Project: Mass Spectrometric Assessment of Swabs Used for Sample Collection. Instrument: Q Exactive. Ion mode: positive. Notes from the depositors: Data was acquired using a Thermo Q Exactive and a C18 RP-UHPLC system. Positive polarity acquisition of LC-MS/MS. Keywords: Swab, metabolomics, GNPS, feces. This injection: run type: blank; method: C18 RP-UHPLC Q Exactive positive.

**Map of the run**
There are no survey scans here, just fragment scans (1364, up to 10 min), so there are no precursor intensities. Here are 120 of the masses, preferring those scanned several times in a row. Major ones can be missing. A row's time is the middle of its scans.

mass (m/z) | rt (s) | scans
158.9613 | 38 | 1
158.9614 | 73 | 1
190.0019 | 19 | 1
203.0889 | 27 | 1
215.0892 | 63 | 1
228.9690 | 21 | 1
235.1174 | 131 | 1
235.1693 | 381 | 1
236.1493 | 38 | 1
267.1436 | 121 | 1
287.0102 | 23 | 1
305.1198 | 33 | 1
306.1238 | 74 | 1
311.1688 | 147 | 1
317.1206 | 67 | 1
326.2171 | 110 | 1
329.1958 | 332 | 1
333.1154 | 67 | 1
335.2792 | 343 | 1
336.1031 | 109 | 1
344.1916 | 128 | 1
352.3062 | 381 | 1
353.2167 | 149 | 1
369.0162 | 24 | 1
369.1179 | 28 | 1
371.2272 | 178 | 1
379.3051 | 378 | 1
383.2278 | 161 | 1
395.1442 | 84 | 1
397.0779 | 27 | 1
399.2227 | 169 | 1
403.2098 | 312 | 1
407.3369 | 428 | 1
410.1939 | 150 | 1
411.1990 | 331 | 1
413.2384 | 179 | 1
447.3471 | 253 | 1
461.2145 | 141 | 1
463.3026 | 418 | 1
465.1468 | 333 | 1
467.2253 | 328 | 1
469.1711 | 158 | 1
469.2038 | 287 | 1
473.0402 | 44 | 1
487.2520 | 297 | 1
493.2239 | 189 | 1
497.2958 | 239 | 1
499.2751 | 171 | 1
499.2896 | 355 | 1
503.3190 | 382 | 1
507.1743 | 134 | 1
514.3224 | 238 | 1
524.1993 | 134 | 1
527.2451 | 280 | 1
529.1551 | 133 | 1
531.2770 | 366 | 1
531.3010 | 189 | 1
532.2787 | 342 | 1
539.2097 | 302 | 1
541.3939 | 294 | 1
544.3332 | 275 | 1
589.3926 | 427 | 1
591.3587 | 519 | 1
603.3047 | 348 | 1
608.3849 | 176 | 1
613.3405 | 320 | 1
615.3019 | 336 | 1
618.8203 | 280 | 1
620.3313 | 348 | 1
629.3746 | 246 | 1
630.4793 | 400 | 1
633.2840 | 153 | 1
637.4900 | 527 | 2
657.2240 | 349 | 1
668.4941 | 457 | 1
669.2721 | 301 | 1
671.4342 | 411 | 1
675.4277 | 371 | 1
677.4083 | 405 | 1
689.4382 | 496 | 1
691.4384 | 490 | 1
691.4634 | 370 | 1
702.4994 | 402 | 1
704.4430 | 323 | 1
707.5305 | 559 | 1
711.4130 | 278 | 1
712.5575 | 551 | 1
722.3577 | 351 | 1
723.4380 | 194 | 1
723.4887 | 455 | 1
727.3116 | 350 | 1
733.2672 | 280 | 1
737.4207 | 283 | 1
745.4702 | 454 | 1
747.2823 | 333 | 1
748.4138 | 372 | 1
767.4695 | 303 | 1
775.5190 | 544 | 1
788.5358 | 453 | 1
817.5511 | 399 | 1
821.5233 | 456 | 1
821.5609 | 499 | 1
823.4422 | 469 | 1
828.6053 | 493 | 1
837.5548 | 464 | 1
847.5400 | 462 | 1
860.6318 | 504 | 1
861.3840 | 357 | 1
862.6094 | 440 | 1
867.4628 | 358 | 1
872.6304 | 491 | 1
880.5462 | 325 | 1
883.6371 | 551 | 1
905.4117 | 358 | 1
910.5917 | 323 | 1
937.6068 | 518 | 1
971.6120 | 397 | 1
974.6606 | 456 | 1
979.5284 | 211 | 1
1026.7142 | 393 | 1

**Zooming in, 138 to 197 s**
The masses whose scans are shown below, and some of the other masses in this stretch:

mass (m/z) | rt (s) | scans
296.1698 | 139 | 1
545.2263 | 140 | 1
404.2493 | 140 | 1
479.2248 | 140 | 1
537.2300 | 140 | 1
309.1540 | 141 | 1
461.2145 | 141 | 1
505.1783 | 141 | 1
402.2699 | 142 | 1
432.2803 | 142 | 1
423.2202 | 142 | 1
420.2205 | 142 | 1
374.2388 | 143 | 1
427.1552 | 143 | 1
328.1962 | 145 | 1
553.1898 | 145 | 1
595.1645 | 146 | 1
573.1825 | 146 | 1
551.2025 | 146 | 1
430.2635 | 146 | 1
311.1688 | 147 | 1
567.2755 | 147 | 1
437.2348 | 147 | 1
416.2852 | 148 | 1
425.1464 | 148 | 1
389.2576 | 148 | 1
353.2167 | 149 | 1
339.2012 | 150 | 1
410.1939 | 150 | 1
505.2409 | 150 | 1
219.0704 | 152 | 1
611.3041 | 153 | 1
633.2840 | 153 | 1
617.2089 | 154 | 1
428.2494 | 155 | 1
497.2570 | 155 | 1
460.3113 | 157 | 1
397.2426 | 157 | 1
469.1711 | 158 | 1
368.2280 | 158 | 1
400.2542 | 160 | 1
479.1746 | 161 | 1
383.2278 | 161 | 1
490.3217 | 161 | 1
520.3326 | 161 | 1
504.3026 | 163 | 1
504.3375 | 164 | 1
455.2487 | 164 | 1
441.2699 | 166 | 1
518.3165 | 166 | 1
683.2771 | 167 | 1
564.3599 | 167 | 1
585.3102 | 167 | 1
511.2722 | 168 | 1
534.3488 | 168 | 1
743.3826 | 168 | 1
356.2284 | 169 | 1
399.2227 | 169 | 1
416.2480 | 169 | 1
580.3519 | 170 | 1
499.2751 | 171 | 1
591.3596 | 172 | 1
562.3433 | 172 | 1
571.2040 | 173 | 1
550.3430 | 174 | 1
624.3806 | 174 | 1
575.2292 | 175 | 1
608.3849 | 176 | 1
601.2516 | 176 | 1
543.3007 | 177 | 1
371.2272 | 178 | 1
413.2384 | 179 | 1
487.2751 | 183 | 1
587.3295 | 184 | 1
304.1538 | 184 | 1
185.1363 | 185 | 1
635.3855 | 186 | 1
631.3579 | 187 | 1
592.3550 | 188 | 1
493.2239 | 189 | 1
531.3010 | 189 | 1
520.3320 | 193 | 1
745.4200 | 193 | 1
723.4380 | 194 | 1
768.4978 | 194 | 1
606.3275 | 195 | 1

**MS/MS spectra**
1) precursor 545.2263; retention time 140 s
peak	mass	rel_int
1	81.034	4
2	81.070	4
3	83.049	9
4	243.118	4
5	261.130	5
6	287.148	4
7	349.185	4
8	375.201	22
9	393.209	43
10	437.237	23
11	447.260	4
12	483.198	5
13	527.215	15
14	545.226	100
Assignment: By mass alone: 83.049 C5H7O+, 81.070 C6H9+, 81.034 C5H5O+.

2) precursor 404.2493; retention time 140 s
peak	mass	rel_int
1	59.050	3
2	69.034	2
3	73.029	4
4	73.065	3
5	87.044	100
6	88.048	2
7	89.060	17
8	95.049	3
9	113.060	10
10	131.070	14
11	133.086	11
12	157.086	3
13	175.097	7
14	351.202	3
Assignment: Tentative composition C16H38NO10+. This ion alone may not settle the call.
Peak formulas, by exact mass:
- 73.029 C3H5O2+
- 87.044 C4H7O2+
- 89.060 C4H9O2+
- 113.060 C6H9O2+
- 131.070 C6H11O3+
- 175.097 C8H15O4+

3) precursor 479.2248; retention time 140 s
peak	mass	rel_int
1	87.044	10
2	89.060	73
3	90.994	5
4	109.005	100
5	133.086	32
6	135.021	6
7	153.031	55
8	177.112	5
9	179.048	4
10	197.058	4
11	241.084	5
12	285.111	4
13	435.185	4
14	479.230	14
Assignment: Ion C18H40O12P+, likely [M+H]+ of C18H39O12P; structure open.
Ranked candidates for C18H39O12P [M+H]+:
- O=P(O)(O)CCOCCOCCOCCOCCOCCOCCOCCOCCO (in silico): 0.16
- tris[2-[2-(2-hydroxyethoxy)ethoxy]ethyl] phosphite, OCCOCCOCCOP(OCCOCCOCCO)OCCOCCOCCO: 0.10
- other: 0.74
Peak formulas, by exact mass:
- 87.044 C4H7O2+
- 89.060 C4H9O2+
- 109.005 C2H6O3P+
- 135.021 C4H8O3P+
- 153.031 C4H10O4P+
- 241.084 C8H18O6P+
- 285.111 C10H22O7P+
- 479.230 precursor

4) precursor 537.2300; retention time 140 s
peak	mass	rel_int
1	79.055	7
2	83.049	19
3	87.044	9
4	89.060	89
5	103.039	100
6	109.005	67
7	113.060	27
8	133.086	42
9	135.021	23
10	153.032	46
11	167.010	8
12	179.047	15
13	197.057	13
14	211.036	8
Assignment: By mass alone: 113.060 C6H9O2+, 103.039 C4H7O3+, 89.060 C4H9O2+, 87.044 C4H7O2+, 83.049 C5H7O+, 79.055 C6H7+.

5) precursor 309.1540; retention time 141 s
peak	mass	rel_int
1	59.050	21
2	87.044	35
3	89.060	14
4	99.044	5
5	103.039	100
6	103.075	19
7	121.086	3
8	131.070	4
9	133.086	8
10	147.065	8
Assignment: Tentative composition C13H25O8+.
Peak formulas, by exact mass:
- 59.050 C3H7O+
- 87.044 C4H7O2+
- 89.060 C4H9O2+
- 99.044 C5H7O2+
- 103.039 C4H7O3+
- 103.075 C5H11O2+
- 147.065 C6H11O4+

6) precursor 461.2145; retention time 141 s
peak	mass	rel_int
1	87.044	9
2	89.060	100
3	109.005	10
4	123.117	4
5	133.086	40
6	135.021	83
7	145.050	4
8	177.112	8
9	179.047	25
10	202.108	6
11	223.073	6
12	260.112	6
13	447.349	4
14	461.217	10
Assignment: Appears at about the same time as scan 3, and the two masses fit one molecule, C18H39O12P, as [M+H]+ there and [M+H-H2O]+ here. That would make the ion C18H38O11P+.
Peak formulas, by exact mass:
- 87.044 C4H7O2+
- 89.060 C4H9O2+
- 109.005 C2H6O3P+
- 135.021 C4H8O3P+
- 179.047 C6H12O4P+
- 223.073 C8H16O5P+
- 461.217 precursor

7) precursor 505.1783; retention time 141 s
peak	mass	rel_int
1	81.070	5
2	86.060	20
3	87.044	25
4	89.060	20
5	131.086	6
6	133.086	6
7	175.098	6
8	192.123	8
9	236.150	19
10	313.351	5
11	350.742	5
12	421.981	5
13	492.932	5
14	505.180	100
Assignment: By mass alone: 131.086 C10H11+, 89.060 C4H9O2+, 87.044 C4H7O2+, 86.060 C4H8NO+, 81.070 C6H9+.

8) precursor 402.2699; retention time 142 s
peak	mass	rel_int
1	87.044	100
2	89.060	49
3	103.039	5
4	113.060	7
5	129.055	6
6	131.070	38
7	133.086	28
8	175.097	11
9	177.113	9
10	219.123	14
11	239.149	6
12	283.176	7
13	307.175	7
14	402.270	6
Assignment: Ion C17H40NO9+, likely [M+NH4]+ of C17H36O9; structure open.
Ranked candidates for C17H36O9 [M+NH4]+:
- COCCOCCOCCOCCOCCOCCOCCOCCO: 0.28
- other: 0.72
Peak formulas, by exact mass:
- 87.044 C4H7O2+
- 89.060 C4H9O2+
- 103.039 C4H7O3+
- 113.060 C6H9O2+
- 129.055 C6H9O3+
- 131.070 C6H11O3+
- 175.097 C8H15O4+
- 219.123 C10H19O5+
- 239.149 C10H23O6+
- 283.176 C12H27O7+
- 307.175 C14H27O7+
- 402.270 precursor

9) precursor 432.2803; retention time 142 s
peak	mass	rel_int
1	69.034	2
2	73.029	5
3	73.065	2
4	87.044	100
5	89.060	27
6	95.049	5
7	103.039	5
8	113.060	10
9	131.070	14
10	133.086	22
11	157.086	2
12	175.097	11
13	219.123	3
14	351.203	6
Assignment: Likely Nonaethylene glycol, OCCOCCOCCOCCOCCOCCOCCOCCOCCO (C18H38O10, [M+NH4]+).
Ranked candidates for C18H38O10 [M+NH4]+:
- Nonaethylene glycol, OCCOCCOCCOCCOCCOCCOCCOCCOCCO: 0.79
- other: 0.21
Peak formulas, by exact mass:
- 73.029 C3H5O2+
- 87.044 C4H7O2+
- 89.060 C4H9O2+ (*CCOCCO)
- 95.049 C6H7O+
- 103.039 C4H7O3+
- 113.060 C6H9O2+
- 131.070 C6H11O3+
- 175.097 C8H15O4+

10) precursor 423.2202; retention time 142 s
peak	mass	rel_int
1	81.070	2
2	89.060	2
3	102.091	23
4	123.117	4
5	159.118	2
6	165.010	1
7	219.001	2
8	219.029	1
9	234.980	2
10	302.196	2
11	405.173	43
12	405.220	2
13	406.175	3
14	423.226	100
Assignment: By mass alone: 123.117 C9H15+, 102.091 C5H12NO+, 89.060 C4H9O2+, 81.070 C6H9+.

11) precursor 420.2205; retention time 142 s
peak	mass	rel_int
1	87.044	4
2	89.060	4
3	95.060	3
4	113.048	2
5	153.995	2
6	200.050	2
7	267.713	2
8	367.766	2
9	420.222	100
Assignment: Composition C17H35NNaO9+; not identified further. This ion alone may not settle the call.

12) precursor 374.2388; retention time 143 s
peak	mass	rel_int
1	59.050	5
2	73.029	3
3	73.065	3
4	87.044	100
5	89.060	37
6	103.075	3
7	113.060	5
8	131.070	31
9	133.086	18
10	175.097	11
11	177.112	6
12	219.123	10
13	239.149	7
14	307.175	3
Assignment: By mass alone: 131.070 C6H11O3+, 113.060 C6H9O2+, 89.060 C4H9O2+, 87.044 C4H7O2+, 59.050 C3H7O+.

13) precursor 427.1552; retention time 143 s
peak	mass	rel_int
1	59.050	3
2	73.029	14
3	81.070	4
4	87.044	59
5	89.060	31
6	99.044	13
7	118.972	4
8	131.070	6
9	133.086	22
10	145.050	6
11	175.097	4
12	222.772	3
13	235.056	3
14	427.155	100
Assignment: Ion C16H23N6O8+, likely [M+H]+ of C16H22N6O8; structure open. A better scan would help confirm this.
Ranked candidates for C16H22N6O8 [M+H]+:
- CC(O)C(NC(=O)N(C)c1ncnc2c1ncn2C1OC(CO)C(O)C1O)C(=O)O: 0.47
- CN(C(=O)NC1OCC(O)C1O)c1ncnc2c1ncn2C1OC(CO)C(O)C1O: 0.03
- other: 0.50
Peak formulas, by exact mass:
- 59.050 C3H7O+
- 73.029 C3H5O2+
- 81.070 C6H9+
- 87.044 C4H7O2+
- 89.060 C4H9O2+
- 99.044 C5H7O2+
- 131.070 C6H11O3+
- 175.097 C8H15O4+
- 235.056 C7H11N2O7+
- 427.155 precursor

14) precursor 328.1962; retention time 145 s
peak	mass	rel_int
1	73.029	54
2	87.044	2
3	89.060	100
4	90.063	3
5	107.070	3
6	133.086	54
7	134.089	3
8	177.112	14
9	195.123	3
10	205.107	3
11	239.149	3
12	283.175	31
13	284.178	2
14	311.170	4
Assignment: Likely O=COCCOCCOCCOCCOCCOCCO (C13H26O8, [M+NH4]+). Class: Carboxylic acids and derivatives.
Ranked candidates for C13H26O8 [M+NH4]+:
- O=COCCOCCOCCOCCOCCOCCO: 0.75
- other: 0.25
Peak formulas, by exact mass:
- 73.029 C3H5O2+
- 89.060 C4H9O2+ (*CCOCCO)
- 283.175 C12H27O7+ (CH3NO lost)

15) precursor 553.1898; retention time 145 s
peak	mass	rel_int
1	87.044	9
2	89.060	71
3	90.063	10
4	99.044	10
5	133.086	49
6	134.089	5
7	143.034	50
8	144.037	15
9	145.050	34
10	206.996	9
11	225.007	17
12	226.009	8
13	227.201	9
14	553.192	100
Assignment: By mass alone: 145.050 C6H9O4+, 143.034 C6H7O4+, 99.044 C5H7O2+, 89.060 C4H9O2+, 87.044 C4H7O2+.

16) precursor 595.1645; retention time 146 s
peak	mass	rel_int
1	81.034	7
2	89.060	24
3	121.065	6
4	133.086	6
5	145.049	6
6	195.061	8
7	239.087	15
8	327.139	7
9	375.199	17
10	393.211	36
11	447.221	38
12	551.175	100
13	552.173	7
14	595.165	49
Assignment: Mass differences fit CO2 to 551.175. By mass alone: 121.065 C8H9O+, 89.060 C4H9O2+, 81.034 C5H5O+.

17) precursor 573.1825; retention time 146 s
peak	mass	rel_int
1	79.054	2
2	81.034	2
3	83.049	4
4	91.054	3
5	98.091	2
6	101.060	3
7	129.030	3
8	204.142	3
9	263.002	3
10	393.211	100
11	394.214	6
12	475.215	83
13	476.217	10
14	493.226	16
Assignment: Tentative composition C20H38NaO15S+.
Ranked candidates for C20H38O15S [M+Na]+:
- O=C(CCC(=O)OS(=O)(=O)O)OCCOCCOCCOCCOCCOCCOCCOCCO (in silico): 0.08
- O=C(O)CCC(=O)OCCOCCOCCOCCOCCOCCOCCOCCOS(=O)(=O)O (in silico): 0.06
- other: 0.86
Peak formulas, by exact mass:
- 83.049 C5H7O+
- 393.211 C16H34NaO9+
- 475.215 C20H36NaO11+ (H2O4S lost)
- 493.226 C20H38NaO12+ (SO3 lost)

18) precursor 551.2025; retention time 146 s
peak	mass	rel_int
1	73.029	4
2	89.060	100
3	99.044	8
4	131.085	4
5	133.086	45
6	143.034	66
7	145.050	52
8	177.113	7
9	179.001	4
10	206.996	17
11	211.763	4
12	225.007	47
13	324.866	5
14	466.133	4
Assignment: Ion C20H39O15S+, likely [M+H]+ of C20H38O15S; structure open.
Ranked candidates for C20H38O15S [M+H]+:
- O=C(O)CC(C(=O)OCCOCCOCCOCCOCCOCCOCCOCCO)S(=O)(=O)O (in silico): 0.10
- O=C(CC(C(=O)O)S(=O)(=O)O)OCCOCCOCCOCCOCCOCCOCCOCCO (in silico): 0.08
- other: 0.82
Peak formulas, by exact mass:
- 73.029 C3H5O2+
- 89.060 C4H9O2+
- 99.044 C5H7O2+
- 131.085 C10H11+
- 143.034 C6H7O4+
- 145.050 C6H9O4+
- 206.996 C6H7O6S+
- 225.007 C6H9O7S+

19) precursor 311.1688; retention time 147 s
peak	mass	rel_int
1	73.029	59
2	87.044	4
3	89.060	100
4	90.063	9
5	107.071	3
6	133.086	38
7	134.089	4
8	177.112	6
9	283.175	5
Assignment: Comes out with scan 14, and the two masses fit one molecule, C13H26O8, as [M+NH4]+ there and [M+H]+ here. Likely O=COCCOCCOCCOCCOCCOCCO (C13H26O8, [M+H]+).
Ranked candidates for C13H26O8 [M+H]+:
- O=COCCOCCOCCOCCOCCOCCO: 0.71
- O=C(O)CCOCCOCCOCCOCCOCCO: 0.03
- other: 0.26
Peak formulas, by exact mass:
- 73.029 C3H5O2+
- 89.060 C4H9O2+ (*CCOCCO)
- 283.175 C12H27O7+ (CO lost)

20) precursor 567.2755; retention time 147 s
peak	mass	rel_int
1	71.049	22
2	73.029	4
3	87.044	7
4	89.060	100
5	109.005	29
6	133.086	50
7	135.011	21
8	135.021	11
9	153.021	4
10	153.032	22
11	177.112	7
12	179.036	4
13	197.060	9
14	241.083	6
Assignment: By mass alone: 89.060 C4H9O2+, 87.044 C4H7O2+, 71.049 C4H7O+.

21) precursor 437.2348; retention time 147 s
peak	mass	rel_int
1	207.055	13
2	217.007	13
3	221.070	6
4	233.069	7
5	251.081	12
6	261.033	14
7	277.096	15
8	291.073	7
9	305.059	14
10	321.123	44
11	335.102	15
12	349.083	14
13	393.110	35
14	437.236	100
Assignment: Tentative composition C18H38NaO10+. This ion alone may not settle the call.

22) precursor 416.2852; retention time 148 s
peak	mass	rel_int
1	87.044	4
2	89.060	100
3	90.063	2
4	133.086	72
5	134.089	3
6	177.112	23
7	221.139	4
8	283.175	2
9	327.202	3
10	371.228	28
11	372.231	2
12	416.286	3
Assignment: Ion C18H42NO9+, likely [M+NH4]+ of C18H38O9; structure open.
Ranked candidates for C18H38O9 [M+NH4]+:
- 3,6,9,12,15,18,21,24-octaoxahexacosan-1-ol, CCOCCOCCOCCOCCOCCOCCOCCOCCO: 0.41
- other: 0.59
Peak formulas, by exact mass:
- 89.060 C4H9O2+
- 371.228 C16H35O9+ (C2H7N lost)
- 416.286 precursor

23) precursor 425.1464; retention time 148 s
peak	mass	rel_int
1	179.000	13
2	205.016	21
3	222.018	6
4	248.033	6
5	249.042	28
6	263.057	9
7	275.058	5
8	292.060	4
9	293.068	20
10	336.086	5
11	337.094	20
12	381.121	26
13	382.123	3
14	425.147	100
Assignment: Reads as iron adduct ion (FeC17H32NO6Na+).

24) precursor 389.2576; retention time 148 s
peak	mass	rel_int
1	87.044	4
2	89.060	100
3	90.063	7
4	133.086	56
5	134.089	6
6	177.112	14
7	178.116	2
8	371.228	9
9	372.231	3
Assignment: Likely Octaethylene glycol, OCCOCCOCCOCCOCCOCCOCCOCCO (C16H34O9, [M+NH4]+). The selected precursor is its M+1 isotope peak.

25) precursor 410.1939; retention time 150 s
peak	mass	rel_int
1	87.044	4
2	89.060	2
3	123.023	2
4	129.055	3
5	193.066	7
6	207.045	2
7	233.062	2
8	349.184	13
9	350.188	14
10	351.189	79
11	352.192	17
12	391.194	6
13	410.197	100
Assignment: Tentative composition C17H33NO8P+. This ion alone may not settle the call.

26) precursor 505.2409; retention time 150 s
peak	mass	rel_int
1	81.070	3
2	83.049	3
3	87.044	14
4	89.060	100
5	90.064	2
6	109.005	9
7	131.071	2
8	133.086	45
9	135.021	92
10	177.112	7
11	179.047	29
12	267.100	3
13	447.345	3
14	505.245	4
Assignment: By mass alone: 89.060 C4H9O2+, 87.044 C4H7O2+. Tentative formulas, best first: C20H42O12P+ 0.28; C25H38NaO9+ 0.17.

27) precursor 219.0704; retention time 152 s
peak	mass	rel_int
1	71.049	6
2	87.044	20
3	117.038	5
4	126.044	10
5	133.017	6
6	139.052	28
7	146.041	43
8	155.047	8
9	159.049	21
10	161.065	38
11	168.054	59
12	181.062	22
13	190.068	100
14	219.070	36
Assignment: Mass differences fit C2H4O2 to 159.049. By mass alone: 87.044 C4H7O2+, 71.049 C4H7O+.

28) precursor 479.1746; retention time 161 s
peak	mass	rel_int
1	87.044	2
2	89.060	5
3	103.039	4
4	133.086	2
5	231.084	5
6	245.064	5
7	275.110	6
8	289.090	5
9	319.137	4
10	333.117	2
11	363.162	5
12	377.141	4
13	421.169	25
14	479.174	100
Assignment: By mass alone: 103.039 C4H7O3+, 89.060 C4H9O2+, 87.044 C4H7O2+. Tentative formulas, best first: C25H27N4O4S+ 0.17; C24H31O8S+ 0.12; C18H32NaO13+ 0.11.

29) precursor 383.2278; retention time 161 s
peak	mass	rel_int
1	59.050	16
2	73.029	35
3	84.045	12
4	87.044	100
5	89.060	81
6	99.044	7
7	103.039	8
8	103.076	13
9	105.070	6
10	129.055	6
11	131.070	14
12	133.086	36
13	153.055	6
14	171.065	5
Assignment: Tentative composition C17H35O9+.
Peak formulas, by exact mass:
- 59.050 C3H7O+
- 73.029 C3H5O2+
- 87.044 C4H7O2+
- 89.060 C4H9O2+
- 99.044 C5H7O2+
- 103.039 C4H7O3+
- 103.076 C5H11O2+
- 105.070 C8H9+
- 129.055 C6H9O3+
- 131.070 C6H11O3+
- 153.055 C8H9O3+
- 171.065 C8H11O4+

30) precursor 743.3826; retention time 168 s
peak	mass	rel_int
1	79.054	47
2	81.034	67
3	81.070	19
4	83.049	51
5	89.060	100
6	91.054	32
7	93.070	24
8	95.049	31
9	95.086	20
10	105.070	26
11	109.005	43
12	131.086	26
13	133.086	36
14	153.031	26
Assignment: By mass alone: 131.086 C10H11+, 105.070 C8H9+, 95.086 C7H11+, 95.049 C6H7O+, 93.070 C7H9+, 91.054 C7H7+, 89.060 C4H9O2+, 83.049 C5H7O+, 81.070 C6H9+, 81.034 C5H5O+, 79.054 C6H7+. Tentative formulas, best first: C35H60NaO15+ 0.33.

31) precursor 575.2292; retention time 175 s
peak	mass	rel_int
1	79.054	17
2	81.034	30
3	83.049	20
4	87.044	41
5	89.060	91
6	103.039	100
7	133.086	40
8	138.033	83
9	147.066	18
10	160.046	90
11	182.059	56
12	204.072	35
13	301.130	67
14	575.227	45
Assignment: By mass alone: 147.066 C6H11O4+, 103.039 C4H7O3+, 89.060 C4H9O2+, 87.044 C4H7O2+, 83.049 C5H7O+, 81.034 C5H5O+, 79.054 C6H7+.

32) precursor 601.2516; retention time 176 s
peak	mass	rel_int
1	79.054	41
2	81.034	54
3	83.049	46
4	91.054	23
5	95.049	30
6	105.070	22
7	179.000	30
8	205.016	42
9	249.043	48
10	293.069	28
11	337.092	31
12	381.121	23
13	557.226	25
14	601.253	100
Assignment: By mass alone: 105.070 C8H9+, 95.049 C6H7O+, 91.054 C7H7+, 83.049 C5H7O+, 81.034 C5H5O+, 79.054 C6H7+. Tentative formulas, best first: C32H38N2NaO8+ 0.11.

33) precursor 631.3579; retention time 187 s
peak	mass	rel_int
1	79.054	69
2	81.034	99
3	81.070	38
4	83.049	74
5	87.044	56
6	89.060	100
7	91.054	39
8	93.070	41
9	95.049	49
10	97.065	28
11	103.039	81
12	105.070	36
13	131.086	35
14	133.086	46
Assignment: By mass alone: 131.086 C10H11+, 105.070 C8H9+, 103.039 C4H7O3+, 97.065 C6H9O+, 95.049 C6H7O+, 93.070 C7H9+, 91.054 C7H7+, 89.060 C4H9O2+, 87.044 C4H7O2+, 83.049 C5H7O+, 81.070 C6H9+, 81.034 C5H5O+, 79.054 C6H7+. Tentative formulas, best first: C34H51N2O9+ 0.17.

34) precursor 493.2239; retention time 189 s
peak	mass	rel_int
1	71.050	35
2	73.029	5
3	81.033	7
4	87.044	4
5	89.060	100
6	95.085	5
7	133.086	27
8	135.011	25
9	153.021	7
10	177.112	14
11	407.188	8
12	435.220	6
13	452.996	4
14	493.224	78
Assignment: By mass alone: 89.060 C4H9O2+, 81.033 C5H5O+, 71.050 C4H7O+.

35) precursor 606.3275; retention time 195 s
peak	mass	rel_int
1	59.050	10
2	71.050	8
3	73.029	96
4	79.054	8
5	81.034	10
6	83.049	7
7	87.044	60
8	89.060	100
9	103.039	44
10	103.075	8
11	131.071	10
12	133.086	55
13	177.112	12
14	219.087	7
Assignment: Tentative formulas, best first: C32H48NO10+ 0.79. The first would be C32H44O10 as [M+NH4]+. Under C32H48NO10+: assigned product ions: 219.087 C9H15O6+, 131.071 C6H11O3+, 103.075 C5H11O2+, 103.039 C4H7O3+, 89.060 C4H9O2+, 87.044 C4H7O2+, 83.049 C5H7O+, 81.034 C5H5O+, 79.054 C6H7+, 73.029 C3H5O2+, 71.050 C4H7O+, 59.050 C3H7O+.

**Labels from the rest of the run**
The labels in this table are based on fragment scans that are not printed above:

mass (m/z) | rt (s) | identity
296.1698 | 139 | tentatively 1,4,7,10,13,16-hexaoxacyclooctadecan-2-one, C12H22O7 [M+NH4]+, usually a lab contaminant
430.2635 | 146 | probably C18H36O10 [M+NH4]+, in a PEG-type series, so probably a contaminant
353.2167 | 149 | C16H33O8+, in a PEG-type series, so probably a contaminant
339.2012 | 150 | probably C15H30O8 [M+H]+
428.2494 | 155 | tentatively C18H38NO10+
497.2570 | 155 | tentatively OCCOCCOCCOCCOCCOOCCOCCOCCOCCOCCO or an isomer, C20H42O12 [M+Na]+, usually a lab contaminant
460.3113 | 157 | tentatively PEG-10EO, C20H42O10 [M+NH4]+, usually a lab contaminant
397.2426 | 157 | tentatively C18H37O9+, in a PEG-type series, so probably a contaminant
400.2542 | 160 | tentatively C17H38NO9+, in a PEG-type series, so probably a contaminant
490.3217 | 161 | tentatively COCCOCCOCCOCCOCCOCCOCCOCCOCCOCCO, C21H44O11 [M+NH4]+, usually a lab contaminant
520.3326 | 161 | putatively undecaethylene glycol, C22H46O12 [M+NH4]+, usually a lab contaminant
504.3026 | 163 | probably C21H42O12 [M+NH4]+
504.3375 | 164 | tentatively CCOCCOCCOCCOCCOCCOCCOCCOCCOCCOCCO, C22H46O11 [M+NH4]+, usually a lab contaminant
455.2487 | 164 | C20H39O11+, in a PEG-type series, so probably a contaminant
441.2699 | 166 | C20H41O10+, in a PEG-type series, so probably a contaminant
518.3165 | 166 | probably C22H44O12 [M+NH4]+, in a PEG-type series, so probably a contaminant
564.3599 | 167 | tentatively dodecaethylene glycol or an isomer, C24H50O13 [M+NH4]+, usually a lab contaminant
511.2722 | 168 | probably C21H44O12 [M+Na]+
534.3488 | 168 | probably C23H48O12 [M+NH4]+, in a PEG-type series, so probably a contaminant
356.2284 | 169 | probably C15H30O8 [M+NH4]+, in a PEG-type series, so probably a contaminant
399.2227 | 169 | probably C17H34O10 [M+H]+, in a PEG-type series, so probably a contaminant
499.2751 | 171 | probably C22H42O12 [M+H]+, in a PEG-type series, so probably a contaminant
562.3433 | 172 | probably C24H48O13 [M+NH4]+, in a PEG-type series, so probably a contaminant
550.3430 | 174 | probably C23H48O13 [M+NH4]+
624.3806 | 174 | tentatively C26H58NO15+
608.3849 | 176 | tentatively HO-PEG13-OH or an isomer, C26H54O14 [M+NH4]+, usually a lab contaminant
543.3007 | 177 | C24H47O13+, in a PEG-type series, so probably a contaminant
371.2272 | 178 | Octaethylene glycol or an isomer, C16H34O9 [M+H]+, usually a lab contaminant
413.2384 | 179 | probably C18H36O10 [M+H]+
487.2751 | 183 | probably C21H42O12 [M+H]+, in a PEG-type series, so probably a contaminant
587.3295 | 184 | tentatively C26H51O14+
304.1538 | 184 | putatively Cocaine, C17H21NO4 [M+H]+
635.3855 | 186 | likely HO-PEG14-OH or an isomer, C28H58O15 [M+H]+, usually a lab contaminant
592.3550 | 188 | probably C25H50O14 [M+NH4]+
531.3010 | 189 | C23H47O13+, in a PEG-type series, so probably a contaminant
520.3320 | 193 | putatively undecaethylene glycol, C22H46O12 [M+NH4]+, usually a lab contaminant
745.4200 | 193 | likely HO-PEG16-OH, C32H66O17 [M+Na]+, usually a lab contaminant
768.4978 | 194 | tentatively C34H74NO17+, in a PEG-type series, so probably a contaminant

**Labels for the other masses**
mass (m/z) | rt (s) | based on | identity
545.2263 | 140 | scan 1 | unknown
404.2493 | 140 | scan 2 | tentatively C16H38NO10+
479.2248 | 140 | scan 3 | probably C18H39O12P [M+H]+
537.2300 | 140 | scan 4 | unknown
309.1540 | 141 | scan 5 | tentatively C13H25O8+
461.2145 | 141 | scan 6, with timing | probably [M+H-H2O]+ of the molecule that gives 479.2248 (C18H39O12P)
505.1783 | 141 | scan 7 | unknown
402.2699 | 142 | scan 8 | probably C17H36O9 [M+NH4]+, in a PEG-type series, so probably a contaminant
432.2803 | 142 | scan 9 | likely Nonaethylene glycol, C18H38O10 [M+NH4]+, usually a lab contaminant
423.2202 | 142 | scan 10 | unknown
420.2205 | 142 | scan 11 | probably C17H35NNaO9+
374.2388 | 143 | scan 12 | unknown
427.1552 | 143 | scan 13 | probably C16H22N6O8 [M+H]+
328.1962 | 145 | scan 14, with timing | probably [M+NH4]+ of the molecule that gives 311.1688 (likely O=COCCOCCOCCOCCOCCOCCO), usually a lab contaminant
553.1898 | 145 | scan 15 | unknown
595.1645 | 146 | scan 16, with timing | probably [M+2Na-H]+ of the molecule that gives 551.2025 (C20H38O15S)
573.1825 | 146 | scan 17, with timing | probably [M+Na]+ of the molecule that gives 551.2025 (C20H38O15S)
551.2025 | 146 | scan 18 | probably C20H38O15S [M+H]+
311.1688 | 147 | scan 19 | likely O=COCCOCCOCCOCCOCCOCCO, C13H26O8 [M+H]+, usually a lab contaminant
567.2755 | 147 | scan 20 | unknown
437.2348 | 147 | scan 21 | tentatively C18H38NaO10+
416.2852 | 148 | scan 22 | probably C18H38O9 [M+NH4]+, in a PEG-type series, so probably a contaminant
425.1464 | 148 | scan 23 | probably an iron adduct ion, in a PEG-type series, so probably a contaminant
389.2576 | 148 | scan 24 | perhaps an isotope peak of C16H38NO9+
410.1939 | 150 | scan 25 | tentatively C17H33NO8P+
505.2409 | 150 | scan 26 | unknown
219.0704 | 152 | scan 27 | unknown
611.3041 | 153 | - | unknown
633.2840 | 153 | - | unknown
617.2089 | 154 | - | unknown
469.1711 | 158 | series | likely a PEG-type polymer or detergent, one of a series with steps of C2H4O
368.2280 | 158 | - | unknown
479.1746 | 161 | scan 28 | unknown
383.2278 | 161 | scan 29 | tentatively C17H35O9+
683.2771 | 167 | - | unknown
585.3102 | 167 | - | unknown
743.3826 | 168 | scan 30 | unknown
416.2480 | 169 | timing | probably [M+NH4]+ of the molecule that gives 399.2227 (C17H34O10), in a PEG-type series, so probably a contaminant
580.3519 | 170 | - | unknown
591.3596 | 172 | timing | probably [M+H]+ of the molecule that gives 608.3849 (tentatively HO-PEG13-OH or an isomer), usually a lab contaminant
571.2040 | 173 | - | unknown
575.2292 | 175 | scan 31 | unknown
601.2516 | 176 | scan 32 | unknown
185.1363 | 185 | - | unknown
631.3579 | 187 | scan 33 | unknown
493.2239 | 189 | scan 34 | unknown
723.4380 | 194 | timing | probably [M+H]+ of the molecule that gives 745.4200 (likely HO-PEG16-OH), usually a lab contaminant
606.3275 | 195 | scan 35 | unknown

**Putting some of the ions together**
- At 140 s, 2 masses probably come from one molecule, C18H39O12P: 479.2248 [M+H]+ and 461.2145 [M+H-H2O]+.
- At 146 s, 3 masses probably come from one molecule, C20H38O15S: 551.2025 [M+H]+, 573.1825 [M+Na]+ and 595.1645 [M+2Na-H]+.
- At 147 s, 2 masses probably come from one molecule, likely O=COCCOCCOCCOCCOCCOCCO (C13H26O8), usually a lab contaminant: 311.1688 [M+H]+ and 328.1962 [M+NH4]+.
- At 169 s, 2 masses probably come from one molecule, C17H34O10, in a PEG-type series, so probably a contaminant: 399.2227 [M+H]+ and 416.2480 [M+NH4]+.
- At 176 s, 2 masses probably come from one molecule, tentatively HO-PEG13-OH or an isomer (C26H54O14), usually a lab contaminant: 608.3849 [M+NH4]+ and 591.3596 [M+H]+.
- At 193 s, 2 masses probably come from one molecule, likely HO-PEG16-OH (C32H66O17), usually a lab contaminant: 745.4200 [M+Na]+ and 723.4380 [M+H]+.